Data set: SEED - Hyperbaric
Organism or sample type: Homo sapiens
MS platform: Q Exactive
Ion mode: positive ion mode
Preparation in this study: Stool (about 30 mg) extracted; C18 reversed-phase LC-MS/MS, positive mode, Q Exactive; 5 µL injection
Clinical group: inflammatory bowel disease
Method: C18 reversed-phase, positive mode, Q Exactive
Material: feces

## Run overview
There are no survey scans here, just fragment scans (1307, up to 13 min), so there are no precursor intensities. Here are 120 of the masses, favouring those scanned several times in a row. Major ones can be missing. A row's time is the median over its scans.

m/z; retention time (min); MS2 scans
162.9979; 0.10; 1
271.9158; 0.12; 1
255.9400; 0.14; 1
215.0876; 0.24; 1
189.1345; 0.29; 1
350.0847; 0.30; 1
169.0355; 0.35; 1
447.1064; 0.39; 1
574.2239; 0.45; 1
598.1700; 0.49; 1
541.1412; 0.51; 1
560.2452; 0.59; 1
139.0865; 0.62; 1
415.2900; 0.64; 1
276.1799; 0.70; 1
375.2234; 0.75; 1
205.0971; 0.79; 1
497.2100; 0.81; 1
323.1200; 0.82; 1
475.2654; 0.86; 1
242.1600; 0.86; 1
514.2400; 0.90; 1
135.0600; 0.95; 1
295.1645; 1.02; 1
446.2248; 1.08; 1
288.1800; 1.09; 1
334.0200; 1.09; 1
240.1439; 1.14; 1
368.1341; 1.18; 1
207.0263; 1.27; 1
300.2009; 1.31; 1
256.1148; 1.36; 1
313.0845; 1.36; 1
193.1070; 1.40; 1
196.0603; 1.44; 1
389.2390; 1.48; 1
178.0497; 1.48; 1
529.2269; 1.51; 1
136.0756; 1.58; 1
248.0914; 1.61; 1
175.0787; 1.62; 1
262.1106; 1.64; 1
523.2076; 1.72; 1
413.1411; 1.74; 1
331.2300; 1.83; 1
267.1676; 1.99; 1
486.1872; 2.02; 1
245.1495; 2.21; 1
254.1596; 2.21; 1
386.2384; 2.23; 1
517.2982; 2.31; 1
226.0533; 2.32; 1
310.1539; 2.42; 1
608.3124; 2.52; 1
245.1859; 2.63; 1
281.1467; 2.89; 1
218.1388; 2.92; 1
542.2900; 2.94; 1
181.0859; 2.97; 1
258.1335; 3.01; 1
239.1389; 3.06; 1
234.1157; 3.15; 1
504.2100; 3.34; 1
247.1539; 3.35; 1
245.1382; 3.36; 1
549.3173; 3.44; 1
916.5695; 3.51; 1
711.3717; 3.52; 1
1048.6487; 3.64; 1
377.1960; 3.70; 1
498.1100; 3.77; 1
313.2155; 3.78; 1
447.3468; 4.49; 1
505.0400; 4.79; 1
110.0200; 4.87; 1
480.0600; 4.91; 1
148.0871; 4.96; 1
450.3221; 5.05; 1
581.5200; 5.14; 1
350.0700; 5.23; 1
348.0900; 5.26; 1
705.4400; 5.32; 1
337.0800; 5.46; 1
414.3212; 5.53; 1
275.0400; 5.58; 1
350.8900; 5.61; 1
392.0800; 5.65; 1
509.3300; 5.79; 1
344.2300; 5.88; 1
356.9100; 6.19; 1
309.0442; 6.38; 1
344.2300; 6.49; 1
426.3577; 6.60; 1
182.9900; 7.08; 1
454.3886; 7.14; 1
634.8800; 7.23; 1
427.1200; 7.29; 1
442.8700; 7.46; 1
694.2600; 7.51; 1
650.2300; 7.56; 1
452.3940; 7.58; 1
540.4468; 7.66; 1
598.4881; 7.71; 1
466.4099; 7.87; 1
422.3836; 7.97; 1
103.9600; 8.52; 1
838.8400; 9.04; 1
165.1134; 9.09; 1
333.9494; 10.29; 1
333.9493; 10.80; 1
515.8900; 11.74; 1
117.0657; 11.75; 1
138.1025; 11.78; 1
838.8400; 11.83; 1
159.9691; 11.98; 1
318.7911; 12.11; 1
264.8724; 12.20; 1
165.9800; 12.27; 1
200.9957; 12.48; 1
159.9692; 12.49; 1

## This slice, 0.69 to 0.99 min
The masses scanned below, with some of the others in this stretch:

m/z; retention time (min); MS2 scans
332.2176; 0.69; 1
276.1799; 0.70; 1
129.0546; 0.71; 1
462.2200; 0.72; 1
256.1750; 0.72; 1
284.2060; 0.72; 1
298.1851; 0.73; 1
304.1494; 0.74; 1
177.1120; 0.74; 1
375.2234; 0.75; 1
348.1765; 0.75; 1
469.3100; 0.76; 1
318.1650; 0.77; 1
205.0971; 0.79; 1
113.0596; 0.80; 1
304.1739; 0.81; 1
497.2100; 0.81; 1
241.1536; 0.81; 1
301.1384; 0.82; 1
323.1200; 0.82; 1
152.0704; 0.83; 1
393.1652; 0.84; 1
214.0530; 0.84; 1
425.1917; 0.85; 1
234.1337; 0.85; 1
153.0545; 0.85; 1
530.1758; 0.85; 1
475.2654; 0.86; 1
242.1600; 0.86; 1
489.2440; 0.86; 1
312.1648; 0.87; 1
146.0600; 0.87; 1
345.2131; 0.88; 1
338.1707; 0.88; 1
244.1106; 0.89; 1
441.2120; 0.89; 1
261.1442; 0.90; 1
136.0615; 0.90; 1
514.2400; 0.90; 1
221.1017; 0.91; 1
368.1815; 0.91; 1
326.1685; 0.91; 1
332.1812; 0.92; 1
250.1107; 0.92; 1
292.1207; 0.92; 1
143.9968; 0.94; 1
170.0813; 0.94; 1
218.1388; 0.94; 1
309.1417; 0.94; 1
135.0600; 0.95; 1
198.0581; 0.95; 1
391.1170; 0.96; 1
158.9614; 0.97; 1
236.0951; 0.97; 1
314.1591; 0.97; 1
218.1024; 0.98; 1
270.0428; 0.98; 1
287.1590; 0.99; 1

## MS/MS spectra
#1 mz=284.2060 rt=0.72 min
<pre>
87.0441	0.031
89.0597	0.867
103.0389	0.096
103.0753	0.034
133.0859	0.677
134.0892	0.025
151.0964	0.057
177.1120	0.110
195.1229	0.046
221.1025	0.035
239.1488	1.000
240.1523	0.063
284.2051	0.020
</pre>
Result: Likely formula C12H26O6 ([M+NH4]+, ion C12H30NO6+). Class: Organooxygen compounds.
Peak formulas, by exact mass: 89.0597: C4H9O2+ | 103.0389: C4H7O3+ | 133.0859: C6H13O3+ | 151.0964: C6H15O4+ (loss of C6H15NO2) | 195.1229: C8H19O5+ (loss of C4H11NO) | 239.1488: C10H23O6+ (loss of C2H7N) | 284.2051: C12H30NO6+ precursor
Candidates for C12H26O6 [M+NH4]+, with the chance of each: 3,6,9,12,15-Pentaoxaheptadecan-1-ol, CCOCCOCCOCCOCCOCCO: 0.54 | none of these: 0.46

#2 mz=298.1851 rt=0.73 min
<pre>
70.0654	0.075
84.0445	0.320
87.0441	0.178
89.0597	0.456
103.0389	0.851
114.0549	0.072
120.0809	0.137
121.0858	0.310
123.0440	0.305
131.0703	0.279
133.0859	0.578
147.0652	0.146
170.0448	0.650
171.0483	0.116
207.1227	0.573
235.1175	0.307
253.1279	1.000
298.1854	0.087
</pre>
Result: Composition C12H28NO7+; not identified further. Class: Carboxylic acids and derivatives.
Peak formulas, by exact mass: 87.0441: C4H7O2+ | 89.0597: C4H9O2+ | 103.0389: C4H7O3+ | 121.0858: C5H13O3+ (loss of C7H15NO4) | 123.0440: C7H7O2+ | 131.0703: C6H11O3+ | 133.0859: C6H13O3+ (loss of C6H15NO4) | 147.0652: C6H11O4+ | 207.1227: C9H19O5+ (loss of C3H9NO2) | 235.1175: C10H19O6+ | 253.1279: C10H21O7+ (loss of C2H7N) | 298.1854: C12H28NO7+ precursor

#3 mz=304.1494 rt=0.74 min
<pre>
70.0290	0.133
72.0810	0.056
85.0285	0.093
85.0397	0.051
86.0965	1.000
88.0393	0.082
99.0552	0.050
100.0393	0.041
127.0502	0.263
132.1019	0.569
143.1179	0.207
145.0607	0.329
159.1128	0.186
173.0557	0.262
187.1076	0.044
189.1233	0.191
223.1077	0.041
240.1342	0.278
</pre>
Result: Likely formula C12H21N3O6 ([M+H]+, ion C12H22N3O6+). Class: Polypeptides.
Peak formulas, by exact mass: 70.0290: C3H4NO+ | 72.0810: C4H10N+ | 85.0285: C4H5O2+ | 85.0397: C3H5N2O+ | 86.0965: C5H12N+ | 88.0393: C3H6NO2+ | 99.0552: C4H7N2O+ | 100.0393: C4H6NO2+ | 127.0502: C5H7N2O2+ (loss of C7H15NO4) | 132.1019: C6H14NO2+ (loss of C6H8N2O4) | 143.1179: C7H15N2O+ (loss of C5H7NO5) | 145.0607: C5H9N2O3+ (loss of C7H13NO3) | 159.1128: C7H15N2O2+ (loss of C5H7NO4) | 173.0557: C6H9N2O4+ (loss of C6H13NO2) | 187.1076: C8H15N2O3+ (loss of C4H7NO3) | 189.1233: C8H17N2O3+ (loss of C4H5NO3) | 223.1077: C11H15N2O3+ | 240.1342: C11H18N3O3+ (loss of CH2O2 + H2O)
Candidates for C12H21N3O6 [M+H]+, with the chance of each: Asp-Gly-Leu, CC(C)CC(NC(=O)CNC(=O)C(N)CC(=O)O)C(=O)O: 0.16 | Asp-Gly-Ile, CCC(C)C(NC(=O)CNC(=O)C(N)CC(=O)O)C(=O)O: 0.09 | none of these: 0.75

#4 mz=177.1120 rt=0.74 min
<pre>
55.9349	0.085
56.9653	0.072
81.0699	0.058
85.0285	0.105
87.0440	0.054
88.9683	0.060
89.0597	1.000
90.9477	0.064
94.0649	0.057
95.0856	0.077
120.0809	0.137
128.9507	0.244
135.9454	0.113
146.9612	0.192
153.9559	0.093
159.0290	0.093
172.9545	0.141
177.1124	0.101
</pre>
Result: Possibly a dimer of the ion at 89.0597. Low-mass fragments fit 120.0809 C8H10N+, 94.0649 C6H8N+, 89.0597 C4H9O2+, 87.0440 C4H7O2+. Often a marker: 89.0597 (polyethylene glycol unit); isomers are possible. Ranked ion formulas (unconfirmed): C8H17O4+ 0.10. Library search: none.

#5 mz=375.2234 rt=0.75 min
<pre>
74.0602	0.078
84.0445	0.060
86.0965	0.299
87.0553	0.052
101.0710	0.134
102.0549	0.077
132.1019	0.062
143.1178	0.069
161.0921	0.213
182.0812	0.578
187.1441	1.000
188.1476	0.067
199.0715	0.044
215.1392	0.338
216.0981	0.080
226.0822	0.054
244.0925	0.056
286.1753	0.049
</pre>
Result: Likely formula C16H30N4O6 ([M+H]+, ion C16H31N4O6+).
Peak formulas, by exact mass: 74.0602: C3H8NO+ | 84.0445: C4H6NO+ | 86.0965: C5H12N+ | 87.0553: C3H7N2O+ | 101.0710: C4H9N2O+ | 102.0549: C4H8NO2+ | 132.1019: C6H14NO2+ | 143.1178: C7H15N2O+ | 161.0921: C6H13N2O3+ | 182.0812: C9H12NO3+ (loss of C7H19N3O3) | 187.1441: C9H19N2O2+ (loss of C7H12N2O4) | 199.0715: C8H11N2O4+ (loss of C8H20N2O2) | 215.1392: C10H19N2O3+ (loss of C6H12N2O3) | 216.0981: C8H14N3O4+ (loss of C8H17NO2) | 244.0925: C9H14N3O5+ (loss of C7H17NO) | 286.1753: C13H24N3O4+ (loss of C3H7NO2)
Candidates for C16H30N4O6 [M+H]+, with the chance of each: CC(C)CC(NC(=O)C(N)C(C)O)C(=O)NC(C)C(=O)NC(C)C(=O)O (in silico): 0.12 | CCC(C)C(NC(=O)C(N)C(C)O)C(=O)NC(C)C(=O)NC(C)C(=O)O (in silico): 0.03 | none of these: 0.85

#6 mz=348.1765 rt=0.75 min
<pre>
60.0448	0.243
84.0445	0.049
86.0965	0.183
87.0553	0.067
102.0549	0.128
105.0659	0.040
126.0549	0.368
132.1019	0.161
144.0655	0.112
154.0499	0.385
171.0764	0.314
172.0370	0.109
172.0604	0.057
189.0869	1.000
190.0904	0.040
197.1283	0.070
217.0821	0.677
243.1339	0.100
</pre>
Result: Likely formula C14H25N3O7 ([M+H]+, ion C14H26N3O7+). Class: Carboxylic acids and derivatives.
Peak formulas, by exact mass: 60.0448: C2H6NO+ | 84.0445: C4H6NO+ | 86.0965: C5H12N+ | 87.0553: C3H7N2O+ | 102.0549: C4H8NO2+ | 105.0659: C3H9N2O2+ | 126.0549: C6H8NO2+ | 132.1019: C6H14NO2+ | 144.0655: C6H10NO3+ | 154.0499: C7H8NO3+ (loss of C7H18N2O4) | 171.0764: C7H11N2O3+ (loss of C7H15NO4) | 172.0370: C7H8O5+• | 172.0604: C7H10NO4+ (loss of C7H16N2O3) | 189.0869: C7H13N2O4+ (loss of C7H13NO3) | 197.1283: C10H17N2O2+ (loss of C4H9NO5) | 217.0821: C8H13N2O5+ (loss of C6H13NO2) | 243.1339: C11H19N2O4+ (loss of C3H7NO3)
Candidates for C14H25N3O7 [M+H]+, with the chance of each: Ser-Glu-Leu, CC(C)CC(NC(=O)C(CCC(=O)O)NC(=O)C(N)CO)C(=O)O: 0.24 | Ser-Glu-Ile, CCC(C)C(NC(=O)C(CCC(=O)O)NC(=O)C(N)CO)C(=O)O: 0.07 | none of these: 0.69

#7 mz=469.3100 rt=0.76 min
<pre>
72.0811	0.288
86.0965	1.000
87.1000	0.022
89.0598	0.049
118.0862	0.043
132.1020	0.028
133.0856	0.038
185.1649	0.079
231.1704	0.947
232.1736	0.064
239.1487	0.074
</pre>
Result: Low-mass fragments fit 86.0965 C5H12N+, 72.0811 C4H10N+. Often a marker: 86.0965 (leucine or isoleucine immonium); isomers are possible. Ranked ion formulas (unconfirmed): C25H45N2O4S+ 0.20. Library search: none.

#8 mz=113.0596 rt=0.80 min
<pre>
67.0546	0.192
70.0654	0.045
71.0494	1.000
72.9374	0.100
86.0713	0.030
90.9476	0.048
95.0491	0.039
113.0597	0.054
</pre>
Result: Composition C6H9O2+; not identified further. Possibly formed in the source.
Peak formulas, by exact mass: 67.0546: C5H7+ (loss of CH2O2) | 71.0494: C4H7O+ (loss of C2H2O) | 113.0597: C6H9O2+ precursor

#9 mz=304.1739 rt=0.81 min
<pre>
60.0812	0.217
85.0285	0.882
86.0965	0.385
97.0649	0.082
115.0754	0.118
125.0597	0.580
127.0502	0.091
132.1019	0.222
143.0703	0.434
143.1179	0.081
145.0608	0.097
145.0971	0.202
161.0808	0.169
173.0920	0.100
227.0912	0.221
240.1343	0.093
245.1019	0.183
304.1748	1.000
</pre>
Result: acylcarnitine; CAR 7:1;O2; C14H25NO6; [M+H]+.
Peak formulas, by exact mass: 60.0812: C3H10N+ | 85.0285: C4H5O2+ | 86.0965: C5H12N+ | 97.0649: C6H9O+ | 115.0754: C6H11O2+ (loss of C8H15NO4) | 125.0597: C7H9O2+ (loss of C7H17NO4) | 132.1019: C6H14NO2+ (loss of C8H12O4) | 143.0703: C7H11O3+ (loss of C7H15NO3) | 161.0808: C7H13O4+ (loss of C7H13NO2) | 227.0912: C11H15O5+ | 245.1019: C11H17O6+ (loss of C3H9N) | 304.1748: C14H26NO6+ precursor

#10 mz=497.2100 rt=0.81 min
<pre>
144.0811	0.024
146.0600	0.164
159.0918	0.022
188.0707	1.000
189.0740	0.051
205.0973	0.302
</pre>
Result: Ranked ion formulas (unconfirmed): C27H33N2O5S+ 0.61. The first would be C27H32N2O5S as [M+H]+. Assuming C27H33N2O5S+: assigned product ions: 205.0973 C11H13N2O2+, 188.0707 C11H10NO2+, 146.0600 C9H8NO+. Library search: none.

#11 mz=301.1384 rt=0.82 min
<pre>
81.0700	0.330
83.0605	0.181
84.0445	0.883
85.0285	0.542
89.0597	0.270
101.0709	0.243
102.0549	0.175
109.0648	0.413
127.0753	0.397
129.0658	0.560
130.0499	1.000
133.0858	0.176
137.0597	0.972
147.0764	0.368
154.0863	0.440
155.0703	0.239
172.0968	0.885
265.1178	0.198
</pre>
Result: Likely formula C13H20N2O6 ([M+H]+, ion C13H21N2O6+). Class: Carboxylic acids and derivatives.
Peak formulas, by exact mass: 81.0700: C6H9+ | 83.0605: C4H7N2+ | 84.0445: C4H6NO+ | 85.0285: C4H5O2+ | 89.0597: C4H9O2+ | 101.0709: C4H9N2O+ | 102.0549: C4H8NO2+ (loss of C9H13NO4) | 109.0648: C7H9O+ (loss of C6H12N2O5) | 127.0753: C7H11O2+ (loss of C6H10N2O4) | 129.0658: C5H9N2O2+ (loss of C8H12O4) | 130.0499: C5H8NO3+ (loss of C8H13NO3) | 133.0858: C6H13O3+ (loss of C7H8N2O3) | 137.0597: C8H9O2+ (loss of C5H12N2O4) | 147.0764: C5H11N2O3+ (loss of C8H10O3) | 154.0863: C8H12NO2+ (loss of C5H9NO4) | 155.0703: C8H11O3+ (loss of C5H10N2O3) | 172.0968: C8H14NO3+ (loss of C5H7NO3) | 265.1178: C13H17N2O4+ (loss of 2 H2O)

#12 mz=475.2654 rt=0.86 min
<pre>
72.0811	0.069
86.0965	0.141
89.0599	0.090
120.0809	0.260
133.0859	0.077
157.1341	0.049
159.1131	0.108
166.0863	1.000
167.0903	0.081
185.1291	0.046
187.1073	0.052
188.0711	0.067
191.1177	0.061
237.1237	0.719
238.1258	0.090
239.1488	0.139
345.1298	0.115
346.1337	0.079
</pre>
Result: Ion formula probably C22H39N2O9+.
Peak formulas, by exact mass: 72.0811: C4H10N+ | 86.0965: C5H12N+ | 89.0599: C4H9O2+ | 120.0809: C8H10N+ | 133.0859: C6H13O3+ | 157.1341: C8H17N2O+ | 159.1131: C7H15N2O2+ | 166.0863: C9H12NO2+ | 185.1291: C9H17N2O2+ | 187.1073: C8H15N2O3+ | 188.0711: C11H10NO2+ | 191.1177: C11H15N2O+ | 237.1237: C12H17N2O3+ | 239.1488: C10H23O6+ | 345.1298: C14H21N2O8+ (loss of C8H18O)

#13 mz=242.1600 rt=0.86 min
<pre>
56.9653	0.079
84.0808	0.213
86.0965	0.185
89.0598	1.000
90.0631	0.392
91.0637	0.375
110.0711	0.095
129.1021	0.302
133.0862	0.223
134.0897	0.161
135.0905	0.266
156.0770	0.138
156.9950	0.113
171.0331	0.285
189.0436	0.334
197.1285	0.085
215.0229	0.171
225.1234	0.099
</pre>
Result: Low-mass fragments fit 129.1021 C6H13N2O+, 110.0711 C5H8N3+. Formula: undetermined. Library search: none.

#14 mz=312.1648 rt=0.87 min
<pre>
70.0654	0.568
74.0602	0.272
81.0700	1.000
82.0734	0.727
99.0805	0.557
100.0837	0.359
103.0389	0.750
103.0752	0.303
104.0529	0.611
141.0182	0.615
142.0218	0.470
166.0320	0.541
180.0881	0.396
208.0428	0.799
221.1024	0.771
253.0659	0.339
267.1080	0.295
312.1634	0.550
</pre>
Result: Mass differences fit C2H7N to 267.1080, C3H9NO2 to 221.1024. Low-mass fragments fit 103.0389 C4H7O3+, 99.0805 C6H11O+, 81.0700 C6H9+, 74.0602 C3H8NO+, 70.0654 C4H8N+. Often a marker: 70.0654 (proline immonium); isomers are possible. Formula: undetermined. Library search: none.

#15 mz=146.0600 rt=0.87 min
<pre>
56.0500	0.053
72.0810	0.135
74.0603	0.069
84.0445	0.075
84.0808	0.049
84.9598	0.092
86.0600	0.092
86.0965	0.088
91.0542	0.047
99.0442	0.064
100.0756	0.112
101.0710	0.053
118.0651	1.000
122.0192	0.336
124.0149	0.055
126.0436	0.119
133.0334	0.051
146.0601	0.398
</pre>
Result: Composition C9H8NO+; not identified further.
Peak formulas, by exact mass: 91.0542: C7H7+ (loss of C2HNO) | 118.0651: C8H8N+ (loss of CO) | 146.0601: C9H8NO+ precursor

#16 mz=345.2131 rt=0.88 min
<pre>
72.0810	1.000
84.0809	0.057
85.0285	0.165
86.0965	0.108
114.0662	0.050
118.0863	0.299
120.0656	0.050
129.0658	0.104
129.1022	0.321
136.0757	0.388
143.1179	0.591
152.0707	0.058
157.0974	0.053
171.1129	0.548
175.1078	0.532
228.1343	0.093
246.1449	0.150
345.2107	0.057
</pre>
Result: Likely formula C15H28N4O5 ([M+H]+, ion C15H29N4O5+). Class: Polypeptides.
Peak formulas, by exact mass: 72.0810: C4H10N+ | 84.0809: C5H10N+ | 85.0285: C4H5O2+ | 86.0965: C5H12N+ | 114.0662: C4H8N3O+ | 118.0863: C5H12NO2+ | 120.0656: C4H10NO3+ | 129.0658: C5H9N2O2+ | 129.1022: C6H13N2O+ | 136.0757: C8H10NO+ | 143.1179: C7H15N2O+ | 152.0707: C8H10NO2+ (loss of C7H19N3O3) | 157.0974: C7H13N2O2+ (loss of C8H16N2O3) | 171.1129: C8H15N2O2+ (loss of C7H14N2O3) | 175.1078: C7H15N2O3+ (loss of C8H14N2O2) | 228.1343: C10H18N3O3+ (loss of C5H11NO2) | 246.1449: C10H20N3O4+ (loss of C5H9NO) | 345.2107: C15H29N4O5+ precursor
Candidates for C15H28N4O5 [M+H]+, with the chance of each: CCC(C)C(NC(=O)CN)C(=O)NC(C(=O)NCC(=O)O)C(C)C (in silico): 0.07 | CCC(C)C(N)C(=O)NCC(=O)NC(C(=O)NCC(=O)O)C(C)C (in silico): 0.06 | none of these: 0.87

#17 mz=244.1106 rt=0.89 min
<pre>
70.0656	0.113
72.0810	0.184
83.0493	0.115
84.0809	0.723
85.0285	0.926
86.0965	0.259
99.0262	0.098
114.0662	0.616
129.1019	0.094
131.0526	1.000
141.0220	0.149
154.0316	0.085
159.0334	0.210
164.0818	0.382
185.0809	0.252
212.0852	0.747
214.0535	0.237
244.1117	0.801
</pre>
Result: Mass differences fit CH4O to 212.0852. Ranked ion formulas (unconfirmed): C10H18N3O2S+ 0.53. The first would be C10H17N3O2S as [M+H]+. Assuming C10H18N3O2S+: fragments: 212.0852 C9H14N3OS+, 164.0818 C8H10N3O+, 154.0316 C7H8NOS+, 131.0526 C6H11OS+, 129.1019 C6H13N2O+, 114.0662 C4H8N3O+, 99.0262 C5H7S+, 86.0965 C5H12N+, 85.0285 C4H5O2+, 84.0809 C5H10N+, 83.0493 C5H7O+, 72.0810 C4H10N+, 70.0656 C4H8N+. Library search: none.

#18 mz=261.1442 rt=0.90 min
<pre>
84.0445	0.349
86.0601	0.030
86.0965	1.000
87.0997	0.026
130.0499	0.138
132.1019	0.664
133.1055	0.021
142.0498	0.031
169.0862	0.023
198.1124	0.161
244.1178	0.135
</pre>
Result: Level 2: gamma-Glutamylleucine | C11H20N2O5 | [M+H]+ | CC(C)CC(N=C(O)CCC(N)C(=O)O)C(=O)O Regioisomers cannot be ruled out by MS2. Belongs to Carboxylic acids and derivatives.
Peak formulas, by exact mass: 84.0445: C4H6NO+ (loss of C7H15NO4) | 86.0601: C4H8NO+ (loss of C7H13NO4) | 86.0965: C5H12N+ (loss of C6H9NO5) | 130.0499: C5H8NO3+ (loss of C6H13NO2) | 132.1019: C6H14NO2+ (loss of C5H7NO3) | 142.0498: C6H8NO3+ (loss of C5H13NO2) | 169.0862: C9H13O3+ (loss of C2H8N2O2) | 198.1124: C10H16NO3+ (loss of CH5NO2) | 244.1178: C11H18NO5+ (loss of NH3)

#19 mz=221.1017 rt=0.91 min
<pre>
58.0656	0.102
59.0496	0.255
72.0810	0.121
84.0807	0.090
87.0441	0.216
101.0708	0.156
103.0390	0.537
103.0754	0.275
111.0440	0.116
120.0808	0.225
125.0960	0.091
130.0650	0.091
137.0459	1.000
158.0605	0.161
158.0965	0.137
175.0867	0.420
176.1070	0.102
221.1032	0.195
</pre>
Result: Mass differences fit C6H10O5 to 59.0496. Low-mass fragments fit 137.0459 C5H5N4O+, 120.0808 C8H10N+, 103.0754 C5H11O2+, 103.0390 C4H7O3+, 101.0708 C4H9N2O+, 87.0441 C4H7O2+, 84.0807 C5H10N+, 72.0810 C4H10N+, 59.0496 C3H7O+, 58.0656 C3H8N+. Often a marker: 120.0808 (phenylalanine immonium); isomers are possible. Formula: undetermined. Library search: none.

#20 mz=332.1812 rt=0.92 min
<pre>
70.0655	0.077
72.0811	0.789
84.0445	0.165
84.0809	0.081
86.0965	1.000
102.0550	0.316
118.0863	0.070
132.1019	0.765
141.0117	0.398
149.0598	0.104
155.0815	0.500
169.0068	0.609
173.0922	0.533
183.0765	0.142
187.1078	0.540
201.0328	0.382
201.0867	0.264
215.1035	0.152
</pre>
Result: Likely formula C14H25N3O6 ([M+H]+, ion C14H26N3O6+).
Peak formulas, by exact mass: 70.0655: C4H8N+ | 72.0811: C4H10N+ | 84.0445: C4H6NO+ | 84.0809: C5H10N+ | 86.0965: C5H12N+ | 102.0550: C4H8NO2+ | 118.0863: C5H12NO2+ | 132.1019: C6H14NO2+ | 149.0598: C9H9O2+ | 155.0815: C7H11N2O2+ (loss of C7H15NO4) | 173.0922: C7H13N2O3+ (loss of C7H13NO3) | 183.0765: C8H11N2O3+ (loss of C6H15NO3) | 187.1078: C8H15N2O3+ (loss of C6H11NO3) | 201.0867: C8H13N2O4+ (loss of C6H13NO2) | 215.1035: C9H15N2O4+ (loss of C5H11NO2)

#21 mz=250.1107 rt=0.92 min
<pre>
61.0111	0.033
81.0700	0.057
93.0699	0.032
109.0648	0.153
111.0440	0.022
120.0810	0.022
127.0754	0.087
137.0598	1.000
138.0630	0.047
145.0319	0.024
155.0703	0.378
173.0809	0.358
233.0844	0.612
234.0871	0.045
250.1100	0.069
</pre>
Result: Likely formula C10H16O4S ([M+NH4]+, ion C10H20NO4S+).
Peak formulas, by exact mass: 81.0700: C6H9+ (loss of C4H11NO4S) | 109.0648: C7H9O+ | 127.0754: C7H11O2+ (loss of C3H9NO2S) | 137.0598: C8H9O2+ | 155.0703: C8H11O3+ | 173.0809: C8H13O4+ (loss of C2H7NS) | 233.0844: C10H17O4S+ (loss of NH3) | 250.1100: C10H20NO4S+ precursor

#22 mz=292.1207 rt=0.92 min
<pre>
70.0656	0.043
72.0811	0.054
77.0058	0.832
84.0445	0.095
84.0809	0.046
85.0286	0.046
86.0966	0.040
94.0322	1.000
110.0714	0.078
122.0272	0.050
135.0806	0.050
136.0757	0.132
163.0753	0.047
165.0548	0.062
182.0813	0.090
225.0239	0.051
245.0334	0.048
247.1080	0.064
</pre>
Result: Low-mass fragments fit 136.0757 C8H10NO+, 110.0714 C5H8N3+, 84.0445 C4H6NO+, 72.0811 C4H10N+. Ranked ion formulas (unconfirmed): C12H22NO5S+ 0.23. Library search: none.

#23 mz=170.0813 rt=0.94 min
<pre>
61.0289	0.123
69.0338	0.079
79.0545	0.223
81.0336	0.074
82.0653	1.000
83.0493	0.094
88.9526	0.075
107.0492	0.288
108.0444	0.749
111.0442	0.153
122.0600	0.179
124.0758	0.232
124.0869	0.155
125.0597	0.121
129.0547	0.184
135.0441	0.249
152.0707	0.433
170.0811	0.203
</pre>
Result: Likely formula C8H11NO3 ([M+H]+, ion C8H12NO3+).
Peak formulas, by exact mass: 61.0289: C2H5O2+ (loss of C6H7NO) | 69.0338: C4H5O+ (loss of C4H7NO2) | 79.0545: C6H7+ (loss of C2H5NO3) | 81.0336: C5H5O+ (loss of C3H7NO2) | 82.0653: C5H8N+ (loss of C3H4O3) | 83.0493: C5H7O+ (loss of C3H5NO2) | 107.0492: C7H7O+ (loss of CH5NO2) | 108.0444: C6H6NO+ (loss of C2H6O2) | 111.0442: C6H7O2+ (loss of C2H5NO) | 122.0600: C7H8NO+ (loss of CH4O2) | 124.0758: C7H10NO+ (loss of CH2O2) | 125.0597: C7H9O2+ (loss of CH3NO) | 129.0547: C6H9O3+ (loss of C2H3N) | 135.0441: C8H7O2+ (loss of H2O + NH3) | 152.0707: C8H10NO2+ (loss of H2O) | 170.0811: C8H12NO3+ precursor

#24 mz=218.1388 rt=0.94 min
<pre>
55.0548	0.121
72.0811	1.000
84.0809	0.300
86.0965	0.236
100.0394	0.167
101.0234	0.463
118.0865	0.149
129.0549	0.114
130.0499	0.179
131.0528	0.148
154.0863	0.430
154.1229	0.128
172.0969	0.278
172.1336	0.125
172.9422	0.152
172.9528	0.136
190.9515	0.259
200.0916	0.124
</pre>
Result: Composition C10H20NO4+; not identified further.
Peak formulas, by exact mass: 55.0548: C4H7+ (loss of C6H13NO4) | 72.0811: C4H10N+ (loss of C6H10O4) | 84.0809: C5H10N+ (loss of C5H10O4) | 86.0965: C5H12N+ (loss of C5H8O4) | 100.0394: C4H6NO2+ (loss of C6H14O2) | 101.0234: C4H5O3+ (loss of C6H15NO) | 118.0865: C5H12NO2+ (loss of C5H8O2) | 129.0549: C6H9O3+ (loss of C4H11NO) | 130.0499: C5H8NO3+ (loss of C5H12O) | 154.0863: C8H12NO2+ | 154.1229: C9H16NO+ (loss of CH2O2 + H2O) | 172.0969: C8H14NO3+ (loss of C2H6O) | 172.1336: C9H18NO2+ (loss of CH2O2)

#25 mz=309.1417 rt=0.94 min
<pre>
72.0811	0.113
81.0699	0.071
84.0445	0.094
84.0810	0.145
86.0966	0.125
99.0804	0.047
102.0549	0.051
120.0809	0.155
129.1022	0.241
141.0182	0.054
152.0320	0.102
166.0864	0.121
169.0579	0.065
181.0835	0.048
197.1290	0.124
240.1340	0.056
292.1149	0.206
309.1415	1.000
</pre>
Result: Ion formula probably C13H22N2NaO5+. Class: Carboxylic acids and derivatives.
Peak formulas, by exact mass: 72.0811: C4H10N+ | 81.0699: C6H9+ | 84.0445: C4H6NO+ | 84.0810: C5H10N+ | 86.0966: C5H12N+ | 99.0804: C6H11O+ | 102.0549: C4H8NO2+ | 120.0809: C8H10N+ (loss of C5H12NNaO5) | 129.1022: C6H13N2O+ (loss of C7H9NaO4) | 141.0182: C6H5O4+ (loss of C7H17N2NaO) | 152.0320: C5H7NNaO3+ (loss of C8H15NO2) | 166.0864: C9H12NO2+ (loss of C4H10NNaO3) | 169.0579: C5H10N2NaO3+ (loss of C8H12O2) | 181.0835: C8H14NaO3+ (loss of C5H8N2O2) | 197.1290: C10H17N2O2+ (loss of C3H5NaO3) | 292.1149: C13H19NNaO5+ (loss of NH3) | 309.1415: C13H22N2NaO5+ precursor

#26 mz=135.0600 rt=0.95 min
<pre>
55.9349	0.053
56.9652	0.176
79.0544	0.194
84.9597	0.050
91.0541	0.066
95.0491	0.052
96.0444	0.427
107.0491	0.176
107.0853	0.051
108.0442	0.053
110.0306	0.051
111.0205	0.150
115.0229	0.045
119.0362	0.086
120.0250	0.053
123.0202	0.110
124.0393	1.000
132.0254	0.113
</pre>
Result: Formula: undetermined. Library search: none.

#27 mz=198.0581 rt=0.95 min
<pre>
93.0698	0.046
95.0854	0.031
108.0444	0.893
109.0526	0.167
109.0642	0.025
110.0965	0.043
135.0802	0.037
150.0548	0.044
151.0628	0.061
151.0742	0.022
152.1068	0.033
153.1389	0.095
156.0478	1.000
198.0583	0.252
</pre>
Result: Composition C9H12NO2S+; not identified further.
Peak formulas, by exact mass: 93.0698: C7H9+ (loss of C2H3NO2S) | 108.0444: C6H6NO+ (loss of C3H6OS) | 109.0526: C6H7NO+• | 110.0965: C7H12N+ (loss of C2O2S) | 150.0548: C8H8NO2+ (loss of CH4S) | 156.0478: C7H10NOS+ (loss of C2H2O) | 198.0583: C9H12NO2S+ precursor

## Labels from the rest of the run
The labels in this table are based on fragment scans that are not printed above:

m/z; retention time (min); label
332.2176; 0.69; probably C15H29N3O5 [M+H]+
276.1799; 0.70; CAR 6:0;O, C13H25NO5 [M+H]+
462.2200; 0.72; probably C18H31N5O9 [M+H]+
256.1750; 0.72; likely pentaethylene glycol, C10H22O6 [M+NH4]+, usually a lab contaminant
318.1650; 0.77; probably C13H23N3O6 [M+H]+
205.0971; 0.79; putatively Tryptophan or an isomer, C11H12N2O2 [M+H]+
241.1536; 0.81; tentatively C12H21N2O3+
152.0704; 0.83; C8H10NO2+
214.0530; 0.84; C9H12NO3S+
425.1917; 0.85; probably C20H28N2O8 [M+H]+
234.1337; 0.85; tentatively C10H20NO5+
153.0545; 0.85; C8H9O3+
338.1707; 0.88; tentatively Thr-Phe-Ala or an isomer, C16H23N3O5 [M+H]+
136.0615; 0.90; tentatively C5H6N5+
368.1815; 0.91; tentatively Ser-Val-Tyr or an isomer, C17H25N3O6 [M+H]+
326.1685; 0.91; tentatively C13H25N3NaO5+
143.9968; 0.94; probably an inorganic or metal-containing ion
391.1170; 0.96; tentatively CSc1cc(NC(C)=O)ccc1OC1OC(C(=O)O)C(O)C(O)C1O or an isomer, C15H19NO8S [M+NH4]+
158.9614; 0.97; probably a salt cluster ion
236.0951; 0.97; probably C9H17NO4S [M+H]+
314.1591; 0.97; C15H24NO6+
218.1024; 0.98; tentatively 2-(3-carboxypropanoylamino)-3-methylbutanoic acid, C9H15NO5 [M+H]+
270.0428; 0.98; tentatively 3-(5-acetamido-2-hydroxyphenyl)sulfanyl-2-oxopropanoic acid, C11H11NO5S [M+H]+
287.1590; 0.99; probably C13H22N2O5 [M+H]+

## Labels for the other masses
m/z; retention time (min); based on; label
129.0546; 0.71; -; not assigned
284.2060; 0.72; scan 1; probably C12H26O6 [M+NH4]+
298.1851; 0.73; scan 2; C12H28NO7+
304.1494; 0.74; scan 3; probably C12H21N3O6 [M+H]+
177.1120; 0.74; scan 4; not assigned
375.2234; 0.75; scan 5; probably C16H30N4O6 [M+H]+
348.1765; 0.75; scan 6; probably C14H25N3O7 [M+H]+
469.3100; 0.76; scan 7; not assigned
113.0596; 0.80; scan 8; C6H9O2+
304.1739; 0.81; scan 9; CAR 7:1;O2, C14H25NO6 [M+H]+
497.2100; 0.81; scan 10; not assigned
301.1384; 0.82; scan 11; probably C13H20N2O6 [M+H]+
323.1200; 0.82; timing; probably [M+Na]+ of the molecule that gives 301.1384 (C13H20N2O6)
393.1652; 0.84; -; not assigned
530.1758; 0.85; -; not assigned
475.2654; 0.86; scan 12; tentatively C22H39N2O9+
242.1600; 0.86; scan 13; not assigned
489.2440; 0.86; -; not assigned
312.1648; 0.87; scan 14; not assigned
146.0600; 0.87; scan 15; C9H8NO+
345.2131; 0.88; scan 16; probably C15H28N4O5 [M+H]+
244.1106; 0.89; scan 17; not assigned
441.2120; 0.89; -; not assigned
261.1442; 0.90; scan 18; putatively gamma-Glutamylleucine or an isomer, C11H20N2O5 [M+H]+
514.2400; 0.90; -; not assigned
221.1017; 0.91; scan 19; not assigned
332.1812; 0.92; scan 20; probably C14H25N3O6 [M+H]+
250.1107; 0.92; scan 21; probably C10H16O4S [M+NH4]+
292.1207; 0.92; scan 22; not assigned
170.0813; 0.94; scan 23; probably C8H11NO3 [M+H]+
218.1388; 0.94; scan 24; C10H20NO4+
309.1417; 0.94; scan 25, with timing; probably [M+Na]+ of the molecule that gives 287.1590 (C13H22N2O5)
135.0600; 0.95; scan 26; not assigned
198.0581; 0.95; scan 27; C9H12NO2S+

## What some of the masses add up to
- At 0.82 min, 2 masses probably come from one molecule, C13H20N2O6: 301.1384 [M+H]+ and 323.1200 [M+Na]+.
- At 0.99 min, 2 masses probably come from one molecule, C13H22N2O5: 287.1590 [M+H]+ and 309.1417 [M+Na]+.